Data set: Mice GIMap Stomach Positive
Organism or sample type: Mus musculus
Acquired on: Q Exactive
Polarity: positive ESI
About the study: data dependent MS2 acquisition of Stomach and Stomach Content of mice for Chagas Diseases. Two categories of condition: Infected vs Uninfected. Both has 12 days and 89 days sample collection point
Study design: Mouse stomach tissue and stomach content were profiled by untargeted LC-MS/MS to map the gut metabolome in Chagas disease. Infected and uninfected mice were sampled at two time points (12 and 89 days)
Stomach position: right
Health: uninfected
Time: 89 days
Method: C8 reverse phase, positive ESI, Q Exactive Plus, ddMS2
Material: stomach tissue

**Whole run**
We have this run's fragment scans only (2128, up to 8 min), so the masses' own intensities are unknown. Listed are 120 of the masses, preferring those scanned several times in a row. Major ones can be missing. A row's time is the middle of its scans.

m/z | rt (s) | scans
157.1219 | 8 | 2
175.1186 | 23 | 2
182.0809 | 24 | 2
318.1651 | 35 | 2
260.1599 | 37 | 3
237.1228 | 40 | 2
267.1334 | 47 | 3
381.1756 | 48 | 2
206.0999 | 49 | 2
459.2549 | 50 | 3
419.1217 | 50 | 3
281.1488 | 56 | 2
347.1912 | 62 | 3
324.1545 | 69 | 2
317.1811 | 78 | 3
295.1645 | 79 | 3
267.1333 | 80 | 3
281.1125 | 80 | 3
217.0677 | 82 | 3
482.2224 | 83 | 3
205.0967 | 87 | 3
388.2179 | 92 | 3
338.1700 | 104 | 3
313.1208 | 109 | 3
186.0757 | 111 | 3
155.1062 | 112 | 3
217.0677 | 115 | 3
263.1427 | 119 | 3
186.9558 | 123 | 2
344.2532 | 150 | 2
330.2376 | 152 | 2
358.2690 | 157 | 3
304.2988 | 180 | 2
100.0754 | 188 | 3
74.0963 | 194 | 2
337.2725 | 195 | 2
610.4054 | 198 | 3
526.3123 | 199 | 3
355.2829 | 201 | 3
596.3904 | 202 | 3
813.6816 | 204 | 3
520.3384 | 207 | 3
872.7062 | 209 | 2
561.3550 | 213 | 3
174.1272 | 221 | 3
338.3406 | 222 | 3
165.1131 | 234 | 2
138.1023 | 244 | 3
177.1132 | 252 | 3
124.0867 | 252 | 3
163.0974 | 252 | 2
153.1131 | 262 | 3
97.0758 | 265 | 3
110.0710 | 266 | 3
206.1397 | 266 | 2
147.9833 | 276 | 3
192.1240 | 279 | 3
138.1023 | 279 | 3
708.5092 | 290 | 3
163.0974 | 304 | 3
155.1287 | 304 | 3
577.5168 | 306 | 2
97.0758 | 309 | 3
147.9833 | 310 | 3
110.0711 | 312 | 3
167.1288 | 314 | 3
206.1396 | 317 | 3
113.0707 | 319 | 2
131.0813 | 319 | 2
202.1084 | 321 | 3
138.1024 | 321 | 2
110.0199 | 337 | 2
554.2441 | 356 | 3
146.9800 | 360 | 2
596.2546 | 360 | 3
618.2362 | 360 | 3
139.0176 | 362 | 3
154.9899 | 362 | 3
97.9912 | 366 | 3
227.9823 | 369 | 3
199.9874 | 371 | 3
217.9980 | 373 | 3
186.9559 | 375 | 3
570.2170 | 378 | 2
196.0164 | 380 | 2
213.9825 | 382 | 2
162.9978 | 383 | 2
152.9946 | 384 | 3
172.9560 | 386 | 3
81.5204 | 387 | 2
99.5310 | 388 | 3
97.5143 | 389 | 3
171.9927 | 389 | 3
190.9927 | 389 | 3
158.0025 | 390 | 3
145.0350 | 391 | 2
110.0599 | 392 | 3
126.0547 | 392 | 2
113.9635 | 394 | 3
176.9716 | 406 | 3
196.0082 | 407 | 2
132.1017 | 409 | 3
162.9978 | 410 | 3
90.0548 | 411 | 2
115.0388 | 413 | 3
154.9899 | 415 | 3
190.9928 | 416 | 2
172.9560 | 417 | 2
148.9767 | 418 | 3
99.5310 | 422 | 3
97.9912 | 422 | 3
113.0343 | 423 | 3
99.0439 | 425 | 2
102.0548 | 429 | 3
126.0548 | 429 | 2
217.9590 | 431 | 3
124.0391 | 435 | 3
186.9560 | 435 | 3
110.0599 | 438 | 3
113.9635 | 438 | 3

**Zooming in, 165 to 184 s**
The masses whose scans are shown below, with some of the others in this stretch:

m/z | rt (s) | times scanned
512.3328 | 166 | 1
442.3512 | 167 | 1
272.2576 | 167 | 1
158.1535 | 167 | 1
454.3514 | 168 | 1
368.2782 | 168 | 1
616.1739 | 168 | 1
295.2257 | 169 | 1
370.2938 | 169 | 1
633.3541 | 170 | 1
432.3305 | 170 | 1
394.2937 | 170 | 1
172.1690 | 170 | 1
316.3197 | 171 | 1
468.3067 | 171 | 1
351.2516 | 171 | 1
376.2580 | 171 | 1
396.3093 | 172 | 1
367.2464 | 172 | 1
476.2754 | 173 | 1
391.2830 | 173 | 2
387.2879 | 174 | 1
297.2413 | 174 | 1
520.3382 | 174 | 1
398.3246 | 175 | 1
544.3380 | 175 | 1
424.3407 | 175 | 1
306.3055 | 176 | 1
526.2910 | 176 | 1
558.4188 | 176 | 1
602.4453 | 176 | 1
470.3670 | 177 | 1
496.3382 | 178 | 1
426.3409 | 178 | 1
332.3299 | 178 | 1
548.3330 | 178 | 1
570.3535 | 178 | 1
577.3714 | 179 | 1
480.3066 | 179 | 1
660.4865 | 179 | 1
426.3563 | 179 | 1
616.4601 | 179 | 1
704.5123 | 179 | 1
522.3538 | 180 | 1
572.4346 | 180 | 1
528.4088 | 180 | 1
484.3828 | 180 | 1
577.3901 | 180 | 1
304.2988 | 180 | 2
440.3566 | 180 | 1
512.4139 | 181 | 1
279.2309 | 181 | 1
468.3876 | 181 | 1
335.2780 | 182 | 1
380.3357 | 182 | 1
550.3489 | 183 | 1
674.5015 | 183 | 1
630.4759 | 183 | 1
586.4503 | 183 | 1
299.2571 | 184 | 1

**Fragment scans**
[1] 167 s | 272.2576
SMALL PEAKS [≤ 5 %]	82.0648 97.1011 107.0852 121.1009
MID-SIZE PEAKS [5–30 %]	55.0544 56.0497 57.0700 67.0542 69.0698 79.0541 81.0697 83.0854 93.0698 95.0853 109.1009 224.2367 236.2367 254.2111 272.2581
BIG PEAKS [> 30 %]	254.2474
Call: Level 3: related to SPB 17:1;O2, with -CH2 (-14.0157 Da). (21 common, 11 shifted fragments) Ion C16H34NO2+, neutral C16H33NO2. Most simply one CH2 fewer (demethylated form or lower homolog), position undetermined. Treat the relationship as a lead only.
Assigned peaks:
  55.0544: C4H7+
  56.0497: C3H6N+
  57.0700: C4H9+
  67.0542: C5H7+
  69.0698: C5H9+
  79.0541: C6H7+
  81.0697: C6H9+
  82.0648: C5H8N+
  83.0854: C6H11+
  93.0698: C7H9+
  95.0853: C7H11+
  97.1011: C7H13+
  107.0852: C8H11+
  109.1009: C8H13+
  121.1009: C9H13+
  224.2367: C15H30N+ (loss of CH4O2)
  236.2367: C16H30N+ (loss of 2 H2O)
  254.2474: C16H32NO+ (loss of H2O)
  272.2581: C16H34NO2+ (precursor)

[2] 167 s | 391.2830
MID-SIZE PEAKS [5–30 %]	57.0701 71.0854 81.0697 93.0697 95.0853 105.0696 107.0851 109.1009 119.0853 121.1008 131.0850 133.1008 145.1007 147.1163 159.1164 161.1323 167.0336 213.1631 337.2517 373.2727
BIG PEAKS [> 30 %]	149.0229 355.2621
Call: Likely 12-Ketolithocholic acid, CC(CCC(=O)O)C1CCC2C3CCC4CC(O)CCC4(C)C3CC(=O)C12C or a close isomer (C24H38O4, [M+H]+). Likely class: Steroids and steroid derivatives.
Assigned peaks:
  57.0701: C4H9+
  71.0854: C5H11+
  81.0697: C6H9+
  93.0697: C7H9+
  95.0853: C7H11+
  105.0696: C8H9+
  107.0851: C8H11+
  109.1009: C8H13+
  119.0853: C9H11+
  121.1008: C9H13+
  131.0850: C10H11+
  133.1008: C10H13+
  145.1007: C11H13+
  147.1163: C11H15+
  149.0229: C8H5O3+
  159.1164: C12H15+
  161.1323: C12H17+
  167.0336: C8H7O4+
  213.1631: C16H21+
  337.2517: C24H33O+ (loss of 3 H2O)
  355.2621: C24H35O2+ (loss of 2 H2O)
  373.2727: C24H37O3+ (loss of H2O)
Structure candidates for C24H38O4 [M+H]+, most likely first:
  12-Ketolithocholic acid, CC(CCC(=O)O)C1CCC2C3CCC4CC(O)CCC4(C)C3CC(=O)C12C: 28%
  3beta-Hydroxy-11-oxo-5beta-cholan-24-oic Acid, CC(CCC(=O)O)C1CCC2C3CCC4CC(O)CCC4(C)C3C(=O)CC12C: 12%
  3alpha,7beta-Dihydroxy-5beta-chol-22-en-24-oic Acid, CC(C=CC(=O)O)C1CCC2C3C(O)CC4CC(O)CCC4(C)C3CCC12C: 6%
  7beta-Hydroxy-12-oxo-5beta-cholan-24-oic Acid, CC(CCC(=O)O)C1CCC2C3C(O)CC4CCCCC4(C)C3CC(=O)C12C: 5%
  not listed: 49%

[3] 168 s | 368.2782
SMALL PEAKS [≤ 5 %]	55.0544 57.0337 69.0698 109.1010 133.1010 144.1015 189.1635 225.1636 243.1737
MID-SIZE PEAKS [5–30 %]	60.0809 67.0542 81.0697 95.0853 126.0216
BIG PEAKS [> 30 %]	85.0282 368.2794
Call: Fragments are those of a acylcarnitine. Mass fits CAR 14:2, C21H37NO4, as [M+H]+.
Assigned peaks:
  55.0544: C4H7+
  60.0809: C3H10N+
  67.0542: C5H7+
  69.0698: C5H9+
  81.0697: C6H9+
  85.0282: C4H5O2+
  95.0853: C7H11+
  109.1010: C8H13+
  133.1010: C10H13+
  368.2794: C21H38NO4+ (precursor)

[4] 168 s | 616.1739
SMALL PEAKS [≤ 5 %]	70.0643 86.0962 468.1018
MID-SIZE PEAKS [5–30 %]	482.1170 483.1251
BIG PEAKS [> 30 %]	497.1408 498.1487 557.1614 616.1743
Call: Formula candidates: C40H26NO6+ 0.08.

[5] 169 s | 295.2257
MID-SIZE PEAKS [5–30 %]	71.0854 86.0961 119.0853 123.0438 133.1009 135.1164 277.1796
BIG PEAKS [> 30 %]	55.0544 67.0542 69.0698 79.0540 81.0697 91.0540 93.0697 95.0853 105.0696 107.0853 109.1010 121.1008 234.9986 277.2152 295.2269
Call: Losses from the precursor: H2O to 277.2152. Fragments with one fitting formula: 135.1164 C10H15+, 133.1009 C10H13+, 123.0438 C7H7O2+, 121.1008 C9H13+, 119.0853 C9H11+, 109.1010 C8H13+, 107.0853 C8H11+, 105.0696 C8H9+, 95.0853 C7H11+, 93.0697 C7H9+, 91.0540 C7H7+, 86.0961 C5H12N+, 81.0697 C6H9+, 79.0540 C6H7+, 71.0854 C5H11+, 69.0698 C5H9+, 67.0542 C5H7+, 55.0544 C4H7+. Possible markers: 91.0540 (benzyl or tropylium), 86.0961 (leucine or isoleucine immonium).

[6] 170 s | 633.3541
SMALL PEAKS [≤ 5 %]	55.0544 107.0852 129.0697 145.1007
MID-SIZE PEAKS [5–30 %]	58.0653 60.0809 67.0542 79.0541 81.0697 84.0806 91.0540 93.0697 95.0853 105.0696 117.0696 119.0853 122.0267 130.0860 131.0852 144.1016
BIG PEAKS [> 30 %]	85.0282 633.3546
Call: Fragments with one fitting formula: 144.1016 C7H14NO2+, 131.0852 C10H11+, 130.0860 C6H12NO2+, 119.0853 C9H11+, 117.0696 C9H9+, 105.0696 C8H9+, 95.0853 C7H11+, 93.0697 C7H9+, 91.0540 C7H7+, 85.0282 C4H5O2+, 84.0806 C5H10N+, 81.0697 C6H9+, 79.0541 C6H7+, 67.0542 C5H7+, 60.0809 C3H10N+, 58.0653 C3H8N+. Possible markers: 91.0540 (benzyl or tropylium), 85.0282 (the acylcarnitine marker). Formula candidates: C34H53N2O7S+ 0.09.

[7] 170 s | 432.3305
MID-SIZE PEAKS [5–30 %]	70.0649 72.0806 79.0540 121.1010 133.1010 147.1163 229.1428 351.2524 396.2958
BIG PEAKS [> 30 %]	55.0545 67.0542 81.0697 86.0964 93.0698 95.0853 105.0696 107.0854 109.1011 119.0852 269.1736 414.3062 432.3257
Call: Ion formula probably C23H46NO6+. Another ion of the same compound would help confirm this.
Assigned peaks:
  55.0545: C4H7+
  67.0542: C5H7+
  70.0649: C4H8N+
  72.0806: C4H10N+
  79.0540: C6H7+
  81.0697: C6H9+
  86.0964: C5H12N+
  93.0698: C7H9+
  95.0853: C7H11+
  105.0696: C8H9+
  107.0854: C8H11+
  109.1011: C8H13+
  119.0852: C9H11+
  121.1010: C9H13+
  133.1010: C10H13+
  147.1163: C11H15+
  229.1428: C12H21O4+
  351.2524: C21H35O4+

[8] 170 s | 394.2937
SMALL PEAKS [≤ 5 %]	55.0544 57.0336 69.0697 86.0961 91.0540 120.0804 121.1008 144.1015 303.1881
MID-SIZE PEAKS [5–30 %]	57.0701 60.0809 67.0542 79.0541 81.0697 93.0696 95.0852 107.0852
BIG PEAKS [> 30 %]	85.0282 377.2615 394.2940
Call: CAR 16:3, C23H39NO4, [M+H]+; acylcarnitine by its class-specific fragments.
Assigned peaks:
  55.0544: C4H7+
  57.0701: C4H9+
  60.0809: C3H10N+
  67.0542: C5H7+
  69.0697: C5H9+
  79.0541: C6H7+
  81.0697: C6H9+
  85.0282: C4H5O2+
  86.0961: C5H12N+
  91.0540: C7H7+
  93.0696: C7H9+
  95.0852: C7H11+
  107.0852: C8H11+
  121.1008: C9H13+
  394.2940: C23H40NO4+ (precursor)

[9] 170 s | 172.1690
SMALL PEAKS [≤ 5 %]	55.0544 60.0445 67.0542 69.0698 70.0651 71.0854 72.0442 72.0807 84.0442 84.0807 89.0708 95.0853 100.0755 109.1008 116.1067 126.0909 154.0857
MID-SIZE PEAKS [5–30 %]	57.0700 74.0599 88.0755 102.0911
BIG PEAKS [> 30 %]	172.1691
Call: [M+H]+ of C10H21NO, probably Decanamide, CCCCCCCCCC(N)=O. Likely class: Fatty Acyls.
Assigned peaks:
  55.0544: C4H7+
  57.0700: C4H9+
  60.0445: C2H6NO+
  67.0542: C5H7+
  69.0698: C5H9+
  70.0651: C4H8N+
  71.0854: C5H11+
  72.0442: C3H6NO+
  72.0807: C4H10N+
  74.0599: C3H8NO+ (loss of C7H14)
  84.0807: C5H10N+ (loss of C5H12O)
  88.0755: C4H10NO+ (loss of C6H12)
  95.0853: C7H11+
  100.0755: C5H10NO+ (loss of C5H12)
  102.0911: C5H12NO+ (loss of C5H10)
  109.1008: C8H13+
  116.1067: C6H14NO+ (loss of C4H8)
  172.1691: C10H22NO+ (precursor)
Structure candidates for C10H21NO [M+H]+, most likely first:
  Decanamide, CCCCCCCCCC(N)=O: 70%
  not listed: 30%

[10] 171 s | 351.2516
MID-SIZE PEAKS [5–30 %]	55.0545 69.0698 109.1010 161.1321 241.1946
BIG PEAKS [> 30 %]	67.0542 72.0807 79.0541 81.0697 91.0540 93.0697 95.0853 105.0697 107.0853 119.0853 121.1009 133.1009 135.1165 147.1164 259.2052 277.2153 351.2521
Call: Tentatively the lipid MG 18:3;O (C21H36O5, [M+H-H2O]+).
Assigned peaks:
  55.0545: C4H7+
  67.0542: C5H7+
  69.0698: C5H9+
  79.0541: C6H7+
  81.0697: C6H9+
  91.0540: C7H7+
  93.0697: C7H9+
  95.0853: C7H11+
  105.0697: C8H9+
  107.0853: C8H11+
  109.1010: C8H13+
  119.0853: C9H11+
  121.1009: C9H13+
  133.1009: C10H13+
  135.1165: C10H15+
  147.1164: C11H15+
  161.1321: C12H17+
  241.1946: C18H25+
  259.2052: C18H27O+ (loss of C3H8O3)
  277.2153: C18H29O2+ (loss of C3H6O2)
  351.2521: C21H35O4+ (precursor)

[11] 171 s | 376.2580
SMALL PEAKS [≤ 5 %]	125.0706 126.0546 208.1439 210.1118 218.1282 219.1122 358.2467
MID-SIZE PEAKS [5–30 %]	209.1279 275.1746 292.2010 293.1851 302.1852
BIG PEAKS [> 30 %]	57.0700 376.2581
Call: [M+H]+ of C21H33N3O3, probably CC(C)(C)C(=O)Nc1cc(NC(=O)C(C)(C)C)cc(NC(=O)C(C)(C)C)c1. Likely class: Benzene and substituted derivatives.
Assigned peaks:
  57.0700: C4H9+
  125.0706: C6H9N2O+
  126.0546: C6H8NO2+
  208.1439: C11H18N3O+
  209.1279: C11H17N2O2+
  218.1282: C12H16N3O+
  219.1122: C12H15N2O2+
  275.1746: C16H23N2O2+
  292.2010: C16H26N3O2+ (loss of C5H8O)
  293.1851: C16H25N2O3+ (loss of C5H9N)
  302.1852: C17H24N3O2+ (loss of C4H10O)
  376.2581: C21H34N3O3+ (precursor)
Structure candidates for C21H33N3O3 [M+H]+, most likely first:
  CC(C)(C)C(=O)Nc1cc(NC(=O)C(C)(C)C)cc(NC(=O)C(C)(C)C)c1: 75%
  not listed: 25%

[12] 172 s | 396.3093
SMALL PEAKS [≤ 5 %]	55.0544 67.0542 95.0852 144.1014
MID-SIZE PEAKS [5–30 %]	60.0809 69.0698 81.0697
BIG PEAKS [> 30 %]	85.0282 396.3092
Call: Fragments are those of a acylcarnitine. Mass fits CAR 16:2, C23H41NO4, as [M+H]+. The chain is known only by its carbons and double bonds.
Assigned peaks:
  55.0544: C4H7+
  60.0809: C3H10N+
  69.0698: C5H9+
  81.0697: C6H9+
  85.0282: C4H5O2+
  396.3092: C23H42NO4+ (precursor)

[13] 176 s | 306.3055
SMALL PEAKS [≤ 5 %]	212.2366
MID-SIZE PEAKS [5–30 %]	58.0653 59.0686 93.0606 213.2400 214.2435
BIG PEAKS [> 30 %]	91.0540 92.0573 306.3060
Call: Fragments with one fitting formula: 91.0540 C7H7+, 58.0653 C3H8N+. Possible markers: 91.0540 (benzyl or tropylium).

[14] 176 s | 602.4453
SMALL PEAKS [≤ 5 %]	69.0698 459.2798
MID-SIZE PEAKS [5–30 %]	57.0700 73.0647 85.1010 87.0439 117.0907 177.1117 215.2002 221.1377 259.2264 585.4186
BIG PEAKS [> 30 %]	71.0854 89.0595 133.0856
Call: Tentatively CCCCCCCCCOCCOCCOCCOCCOCCOCCOCCOCCOCCOCCO (C29H60O11, [M+NH4]+). Likely class: Organooxygen compounds.
Assigned peaks:
  57.0700: C4H9+
  71.0854: C5H11+
  73.0647: C4H9O+
  85.1010: C6H13+
  87.0439: C4H7O2+
  89.0595: C4H9O2+
  117.0907: C6H13O2+
  133.0856: C6H13O3+
  177.1117: C8H17O4+
  215.2002: C13H27O2+
  221.1377: C10H21O5+
  259.2264: C15H31O3+
  585.4186: C29H61O11+ (loss of NH3)
Structure candidates for C29H60O11 [M+NH4]+, most likely first:
  CCCCCCCCCOCCOCCOCCOCCOCCOCCOCCOCCOCCOCCO: 60%
  not listed: 40%

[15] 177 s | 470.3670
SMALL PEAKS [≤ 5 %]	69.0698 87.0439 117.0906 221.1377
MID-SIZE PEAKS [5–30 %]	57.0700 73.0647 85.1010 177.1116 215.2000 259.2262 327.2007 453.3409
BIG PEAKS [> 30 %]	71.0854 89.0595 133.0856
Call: [M+NH4]+ of C23H48O8; a weak lead is CCCCCCCCCOCCOCCOCCOCCOCCOCCOCCO or something close to it. Likely class: Organooxygen compounds.
Assigned peaks:
  57.0700: C4H9+
  69.0698: C5H9+
  71.0854: C5H11+
  73.0647: C4H9O+
  85.1010: C6H13+
  87.0439: C4H7O2+
  89.0595: C4H9O2+
  117.0906: C6H13O2+
  133.0856: C6H13O3+
  177.1116: C8H17O4+
  215.2000: C13H27O2+
  327.2007: C14H31O8+
  453.3409: C23H49O8+ (loss of NH3)
Structure candidates for C23H48O8 [M+NH4]+, most likely first:
  CCCCCCCCCOCCOCCOCCOCCOCCOCCOCCO: 41%
  CCC(C)CCCCCOCCOCCOCCOCCOCCOCCOCCO (in silico): 3%
  CC(C)CCCCCCOCCOCCOCCOCCOCCOCCOCCO (in silico): 3%
  not listed: 53%

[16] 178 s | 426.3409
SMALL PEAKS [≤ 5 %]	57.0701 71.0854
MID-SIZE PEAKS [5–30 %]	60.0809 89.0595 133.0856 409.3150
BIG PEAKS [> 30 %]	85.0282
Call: Tentatively CCCCCCCCCOCCOCCOCCOCCOCCOCCO (C21H44O7, [M+NH4]+). Likely class: Organooxygen compounds. This scan alone may not settle the call.
Assigned peaks:
  57.0701: C4H9+
  71.0854: C5H11+
  85.0282: C4H5O2+
  89.0595: C4H9O2+
  133.0856: C6H13O3+
  409.3150: C21H45O7+ (loss of NH3)
Structure candidates for C21H44O7 [M+NH4]+, most likely first:
  CCCCCCCCCOCCOCCOCCOCCOCCOCCO: 59%
  not listed: 41%

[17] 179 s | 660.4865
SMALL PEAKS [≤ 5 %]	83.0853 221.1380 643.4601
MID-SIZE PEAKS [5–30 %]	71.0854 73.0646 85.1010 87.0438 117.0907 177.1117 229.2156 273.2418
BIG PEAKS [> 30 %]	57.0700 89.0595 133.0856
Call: [M+NH4]+ of C32H66O12; a weak lead is CCCCCCCCCCOCCOCCOCCOCCOCCOCCOCCOCCOCCOCCOCCO or something close to it. Likely class: Organooxygen compounds.
Assigned peaks:
  57.0700: C4H9+
  71.0854: C5H11+
  73.0646: C4H9O+
  85.1010: C6H13+
  87.0438: C4H7O2+
  89.0595: C4H9O2+
  117.0907: C6H13O2+
  133.0856: C6H13O3+
  177.1117: C8H17O4+
  221.1380: C10H21O5+
  229.2156: C14H29O2+
  273.2418: C16H33O3+

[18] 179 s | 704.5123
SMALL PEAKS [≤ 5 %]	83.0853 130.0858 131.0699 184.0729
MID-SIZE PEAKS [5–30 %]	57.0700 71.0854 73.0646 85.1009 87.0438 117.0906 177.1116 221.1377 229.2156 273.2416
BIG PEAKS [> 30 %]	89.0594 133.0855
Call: [M+NH4]+ of C34H70O13; a weak lead is CCCCCCCCCCOCCOCCOCCOCCOCCOCCOCCOCCOCCOCCOCCOCCO or something close to it. Likely class: Organooxygen compounds.
Assigned peaks:
  57.0700: C4H9+
  71.0854: C5H11+
  73.0646: C4H9O+
  85.1009: C6H13+
  87.0438: C4H7O2+
  89.0594: C4H9O2+
  117.0906: C6H13O2+
  133.0855: C6H13O3+
  177.1116: C8H17O4+
  221.1377: C10H21O5+
  229.2156: C14H29O2+
  273.2416: C16H33O3+

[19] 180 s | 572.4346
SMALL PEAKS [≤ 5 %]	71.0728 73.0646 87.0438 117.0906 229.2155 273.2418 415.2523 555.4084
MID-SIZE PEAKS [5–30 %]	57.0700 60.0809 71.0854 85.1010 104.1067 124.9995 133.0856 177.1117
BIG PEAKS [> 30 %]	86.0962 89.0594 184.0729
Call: Fragments with one fitting formula: 133.0856 C6H13O3+, 104.1067 C5H14NO+, 89.0594 C4H9O2+, 86.0962 C5H12N+, 85.1010 C6H13+, 71.0854 C5H11+, 60.0809 C3H10N+, 57.0700 C4H9+. Possible markers: 133.0856 (polyethylene glycol unit), 89.0594 (polyethylene glycol unit).

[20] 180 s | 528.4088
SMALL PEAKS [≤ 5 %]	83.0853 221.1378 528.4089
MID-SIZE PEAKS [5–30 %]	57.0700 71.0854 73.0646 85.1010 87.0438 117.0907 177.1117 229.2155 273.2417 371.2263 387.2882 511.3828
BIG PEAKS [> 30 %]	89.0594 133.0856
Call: Likely CCCCCCCCCCOCCOCCOCCOCCOCCOCCOCCOCCO or a close isomer (C26H54O9, [M+NH4]+). Likely class: Organooxygen compounds.
Assigned peaks:
  57.0700: C4H9+
  71.0854: C5H11+
  73.0646: C4H9O+
  85.1010: C6H13+
  87.0438: C4H7O2+
  89.0594: C4H9O2+
  117.0907: C6H13O2+
  133.0856: C6H13O3+
  177.1117: C8H17O4+
  221.1378: C10H21O5+
  229.2155: C14H29O2+
  273.2417: C16H33O3+
  371.2263: C16H35O9+
  511.3828: C26H55O9+ (loss of NH3)
  528.4089: C26H58NO9+ (precursor)

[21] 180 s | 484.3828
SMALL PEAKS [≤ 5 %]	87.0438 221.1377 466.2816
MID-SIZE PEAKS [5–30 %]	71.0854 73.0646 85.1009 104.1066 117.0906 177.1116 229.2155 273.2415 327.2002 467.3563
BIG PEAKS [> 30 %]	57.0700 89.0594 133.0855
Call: [M+NH4]+ of C24H50O8; a weak lead is CCCCCCCCCCOCCOCCOCCOCCOCCOCCOCCO or something close to it. Likely class: Organooxygen compounds.
Assigned peaks:
  57.0700: C4H9+
  71.0854: C5H11+
  73.0646: C4H9O+
  85.1009: C6H13+
  87.0438: C4H7O2+
  89.0594: C4H9O2+
  117.0906: C6H13O2+
  133.0855: C6H13O3+
  177.1116: C8H17O4+
  221.1377: C10H21O5+
  229.2155: C14H29O2+
  327.2002: C14H31O8+
  467.3563: C24H51O8+ (loss of NH3)

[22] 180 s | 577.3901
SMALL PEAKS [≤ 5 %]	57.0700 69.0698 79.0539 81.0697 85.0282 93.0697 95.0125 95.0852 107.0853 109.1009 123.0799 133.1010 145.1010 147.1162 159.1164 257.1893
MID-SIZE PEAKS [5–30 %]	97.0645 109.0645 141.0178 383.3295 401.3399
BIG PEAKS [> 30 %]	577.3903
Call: Likely formula C28H58O10 ([M+Na]+, ion C28H58NaO10+). Another ion of the same compound would help confirm this.
Assigned peaks:
  57.0700: C4H9+
  69.0698: C5H9+
  79.0539: C6H7+
  81.0697: C6H9+
  85.0282: C4H5O2+
  93.0697: C7H9+
  95.0125: C5H3O2+
  95.0852: C7H11+
  97.0645: C6H9O+
  107.0853: C8H11+
  109.0645: C7H9O+
  109.1009: C8H13+
  123.0799: C8H11O+
  133.1010: C10H13+
  141.0178: C6H5O4+
  145.1010: C11H13+
  147.1162: C11H15+
  159.1164: C12H15+
  257.1893: C18H25O+
  401.3399: C27H45O2+
  577.3903: C28H58NaO10+ (precursor)

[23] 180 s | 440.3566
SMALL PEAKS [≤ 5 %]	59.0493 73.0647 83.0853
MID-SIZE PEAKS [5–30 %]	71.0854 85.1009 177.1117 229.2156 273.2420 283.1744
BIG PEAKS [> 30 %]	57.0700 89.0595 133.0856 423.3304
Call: [M+NH4]+ of C22H46O7; a weak lead is CCCCCCCCCCOCCOCCOCCOCCOCCOCCO or something close to it. Likely class: Organooxygen compounds.
Assigned peaks:
  57.0700: C4H9+
  71.0854: C5H11+
  73.0647: C4H9O+
  85.1009: C6H13+
  89.0595: C4H9O2+
  133.0856: C6H13O3+
  177.1117: C8H17O4+
  229.2156: C14H29O2+
  283.1744: C12H27O7+
  423.3304: C22H47O7+ (loss of NH3)

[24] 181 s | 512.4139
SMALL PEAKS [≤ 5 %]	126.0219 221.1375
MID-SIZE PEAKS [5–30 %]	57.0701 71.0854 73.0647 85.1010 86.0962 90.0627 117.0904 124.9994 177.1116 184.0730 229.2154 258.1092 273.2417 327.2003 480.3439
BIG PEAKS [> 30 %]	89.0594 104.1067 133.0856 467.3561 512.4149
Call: Ion formula probably C26H58NO8+.
Assigned peaks:
  57.0701: C4H9+
  71.0854: C5H11+
  73.0647: C4H9O+
  85.1010: C6H13+
  89.0594: C4H9O2+
  117.0904: C6H13O2+
  133.0856: C6H13O3+
  177.1116: C8H17O4+
  221.1375: C10H21O5+
  229.2154: C14H29O2+
  273.2417: C16H33O3+
  327.2003: C14H31O8+
  467.3561: C24H51O8+ (loss of C2H7N)
  512.4149: C26H58NO8+ (precursor)

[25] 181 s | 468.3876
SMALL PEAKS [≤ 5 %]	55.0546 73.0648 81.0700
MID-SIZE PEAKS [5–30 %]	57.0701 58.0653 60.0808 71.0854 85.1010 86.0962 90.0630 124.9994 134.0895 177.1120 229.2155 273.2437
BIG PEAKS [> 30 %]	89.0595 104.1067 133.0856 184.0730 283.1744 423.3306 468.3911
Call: Losses from the precursor: C2H7N to 423.3306. Fragments with one fitting formula: 133.0856 C6H13O3+, 104.1067 C5H14NO+, 89.0595 C4H9O2+, 86.0962 C5H12N+, 85.1010 C6H13+, 71.0854 C5H11+, 60.0808 C3H10N+, 58.0653 C3H8N+, 57.0701 C4H9+. Possible markers: 133.0856 (polyethylene glycol unit), 104.1067 (choline), 89.0595 (polyethylene glycol unit).

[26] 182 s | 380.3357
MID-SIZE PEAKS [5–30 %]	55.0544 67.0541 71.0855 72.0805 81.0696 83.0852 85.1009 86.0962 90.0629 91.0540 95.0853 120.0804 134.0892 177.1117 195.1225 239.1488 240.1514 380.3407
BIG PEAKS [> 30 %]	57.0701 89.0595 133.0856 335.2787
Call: Likely 3,6,9,12-Tetraoxatetracosan-1-ol, CCCCCCCCCCCCOCCOCCOCCOCCO or a close isomer (C20H42O5, [M+NH4]+).
Assigned peaks:
  55.0544: C4H7+
  57.0701: C4H9+
  67.0541: C5H7+
  71.0855: C5H11+
  81.0696: C6H9+
  83.0852: C6H11+
  85.1009: C6H13+
  91.0540: C7H7+
  95.0853: C7H11+
  195.1225: C8H19O5+
  335.2787: C18H39O5+ (loss of C2H7N)

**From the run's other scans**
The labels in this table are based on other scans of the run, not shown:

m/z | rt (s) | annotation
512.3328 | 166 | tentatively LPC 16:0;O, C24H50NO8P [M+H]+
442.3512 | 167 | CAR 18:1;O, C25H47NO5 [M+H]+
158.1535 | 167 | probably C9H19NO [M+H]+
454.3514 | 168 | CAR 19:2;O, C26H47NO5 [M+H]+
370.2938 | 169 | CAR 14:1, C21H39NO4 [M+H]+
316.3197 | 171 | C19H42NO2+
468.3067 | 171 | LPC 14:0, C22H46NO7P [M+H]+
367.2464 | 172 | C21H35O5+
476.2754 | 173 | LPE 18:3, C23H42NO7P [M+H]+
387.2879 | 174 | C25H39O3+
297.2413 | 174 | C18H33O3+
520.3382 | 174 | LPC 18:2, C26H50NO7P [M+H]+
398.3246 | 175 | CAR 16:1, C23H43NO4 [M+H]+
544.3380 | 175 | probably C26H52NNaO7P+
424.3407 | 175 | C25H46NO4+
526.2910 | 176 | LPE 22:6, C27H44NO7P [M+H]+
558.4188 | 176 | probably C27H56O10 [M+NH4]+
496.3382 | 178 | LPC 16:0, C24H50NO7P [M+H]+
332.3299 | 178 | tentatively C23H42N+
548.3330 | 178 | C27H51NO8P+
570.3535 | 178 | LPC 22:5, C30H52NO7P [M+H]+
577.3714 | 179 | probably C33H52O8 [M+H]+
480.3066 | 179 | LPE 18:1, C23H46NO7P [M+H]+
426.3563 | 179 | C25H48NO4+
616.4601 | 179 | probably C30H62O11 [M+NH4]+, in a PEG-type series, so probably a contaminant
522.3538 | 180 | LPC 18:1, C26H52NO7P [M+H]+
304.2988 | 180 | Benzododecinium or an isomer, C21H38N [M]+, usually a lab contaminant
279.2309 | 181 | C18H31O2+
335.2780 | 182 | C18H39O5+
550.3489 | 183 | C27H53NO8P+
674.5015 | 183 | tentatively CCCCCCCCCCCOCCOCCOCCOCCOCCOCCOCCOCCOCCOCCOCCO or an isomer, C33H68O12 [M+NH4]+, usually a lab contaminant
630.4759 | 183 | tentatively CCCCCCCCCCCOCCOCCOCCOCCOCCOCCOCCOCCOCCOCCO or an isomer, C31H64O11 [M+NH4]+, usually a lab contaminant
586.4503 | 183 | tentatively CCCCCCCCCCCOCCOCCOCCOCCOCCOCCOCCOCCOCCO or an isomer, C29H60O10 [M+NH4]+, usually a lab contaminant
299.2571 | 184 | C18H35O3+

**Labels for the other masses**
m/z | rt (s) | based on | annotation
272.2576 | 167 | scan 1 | C16H34NO2+
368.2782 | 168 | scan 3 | CAR 14:2, C21H37NO4 [M+H]+
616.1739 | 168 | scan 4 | unassigned
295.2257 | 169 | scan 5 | unassigned
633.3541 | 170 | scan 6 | unassigned
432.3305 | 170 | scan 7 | tentatively C23H46NO6+
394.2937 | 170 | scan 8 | CAR 16:3, C23H39NO4 [M+H]+
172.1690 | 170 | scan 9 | likely Decanamide, C10H21NO [M+H]+
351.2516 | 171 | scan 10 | tentatively MG 18:3;O, C21H36O5 [M+H-H2O]+
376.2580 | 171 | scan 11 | likely CC(C)(C)C(=O)Nc1cc(NC(=O)C(C)(C)C)cc(NC(=O)C(C)(C)C)c1, C21H33N3O3 [M+H]+, usually a lab contaminant
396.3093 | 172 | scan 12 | CAR 16:2, C23H41NO4 [M+H]+
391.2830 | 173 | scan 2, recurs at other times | likely 12-Ketolithocholic acid or an isomer, C24H38O4 [M+H]+ (perhaps background, or a peak's tail)
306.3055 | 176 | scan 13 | unassigned
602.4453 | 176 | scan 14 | tentatively CCCCCCCCCOCCOCCOCCOCCOCCOCCOCCOCCOCCOCCO, C29H60O11 [M+NH4]+, usually a lab contaminant
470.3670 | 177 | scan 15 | tentatively CCCCCCCCCOCCOCCOCCOCCOCCOCCOCCO or an isomer, C23H48O8 [M+NH4]+, usually a lab contaminant
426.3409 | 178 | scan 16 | tentatively CCCCCCCCCOCCOCCOCCOCCOCCOCCO, C21H44O7 [M+NH4]+, usually a lab contaminant
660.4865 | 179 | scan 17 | tentatively CCCCCCCCCCOCCOCCOCCOCCOCCOCCOCCOCCOCCOCCOCCO or an isomer, C32H66O12 [M+NH4]+, usually a lab contaminant
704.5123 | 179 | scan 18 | tentatively CCCCCCCCCCOCCOCCOCCOCCOCCOCCOCCOCCOCCOCCOCCOCCO or an isomer, C34H70O13 [M+NH4]+, usually a lab contaminant
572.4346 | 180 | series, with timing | probably [M+NH4]+ of the molecule that gives 577.3901 (C28H58O10)
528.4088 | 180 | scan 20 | likely CCCCCCCCCCOCCOCCOCCOCCOCCOCCOCCOCCO or an isomer, C26H54O9 [M+NH4]+, usually a lab contaminant
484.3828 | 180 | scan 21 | tentatively CCCCCCCCCCOCCOCCOCCOCCOCCOCCOCCO or an isomer, C24H50O8 [M+NH4]+, usually a lab contaminant
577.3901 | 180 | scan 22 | probably C28H58O10 [M+Na]+
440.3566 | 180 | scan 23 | tentatively CCCCCCCCCCOCCOCCOCCOCCOCCOCCO or an isomer, C22H46O7 [M+NH4]+, usually a lab contaminant
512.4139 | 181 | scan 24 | tentatively C26H58NO8+
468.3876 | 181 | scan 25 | unassigned
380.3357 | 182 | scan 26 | likely 3,6,9,12-Tetraoxatetracosan-1-ol or an isomer, C20H42O5 [M+NH4]+, usually a lab contaminant

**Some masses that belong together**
- At 180 s, 2 masses probably come from one molecule, C28H58O10: 577.3901 [M+Na]+ and 572.4346 [M+NH4]+.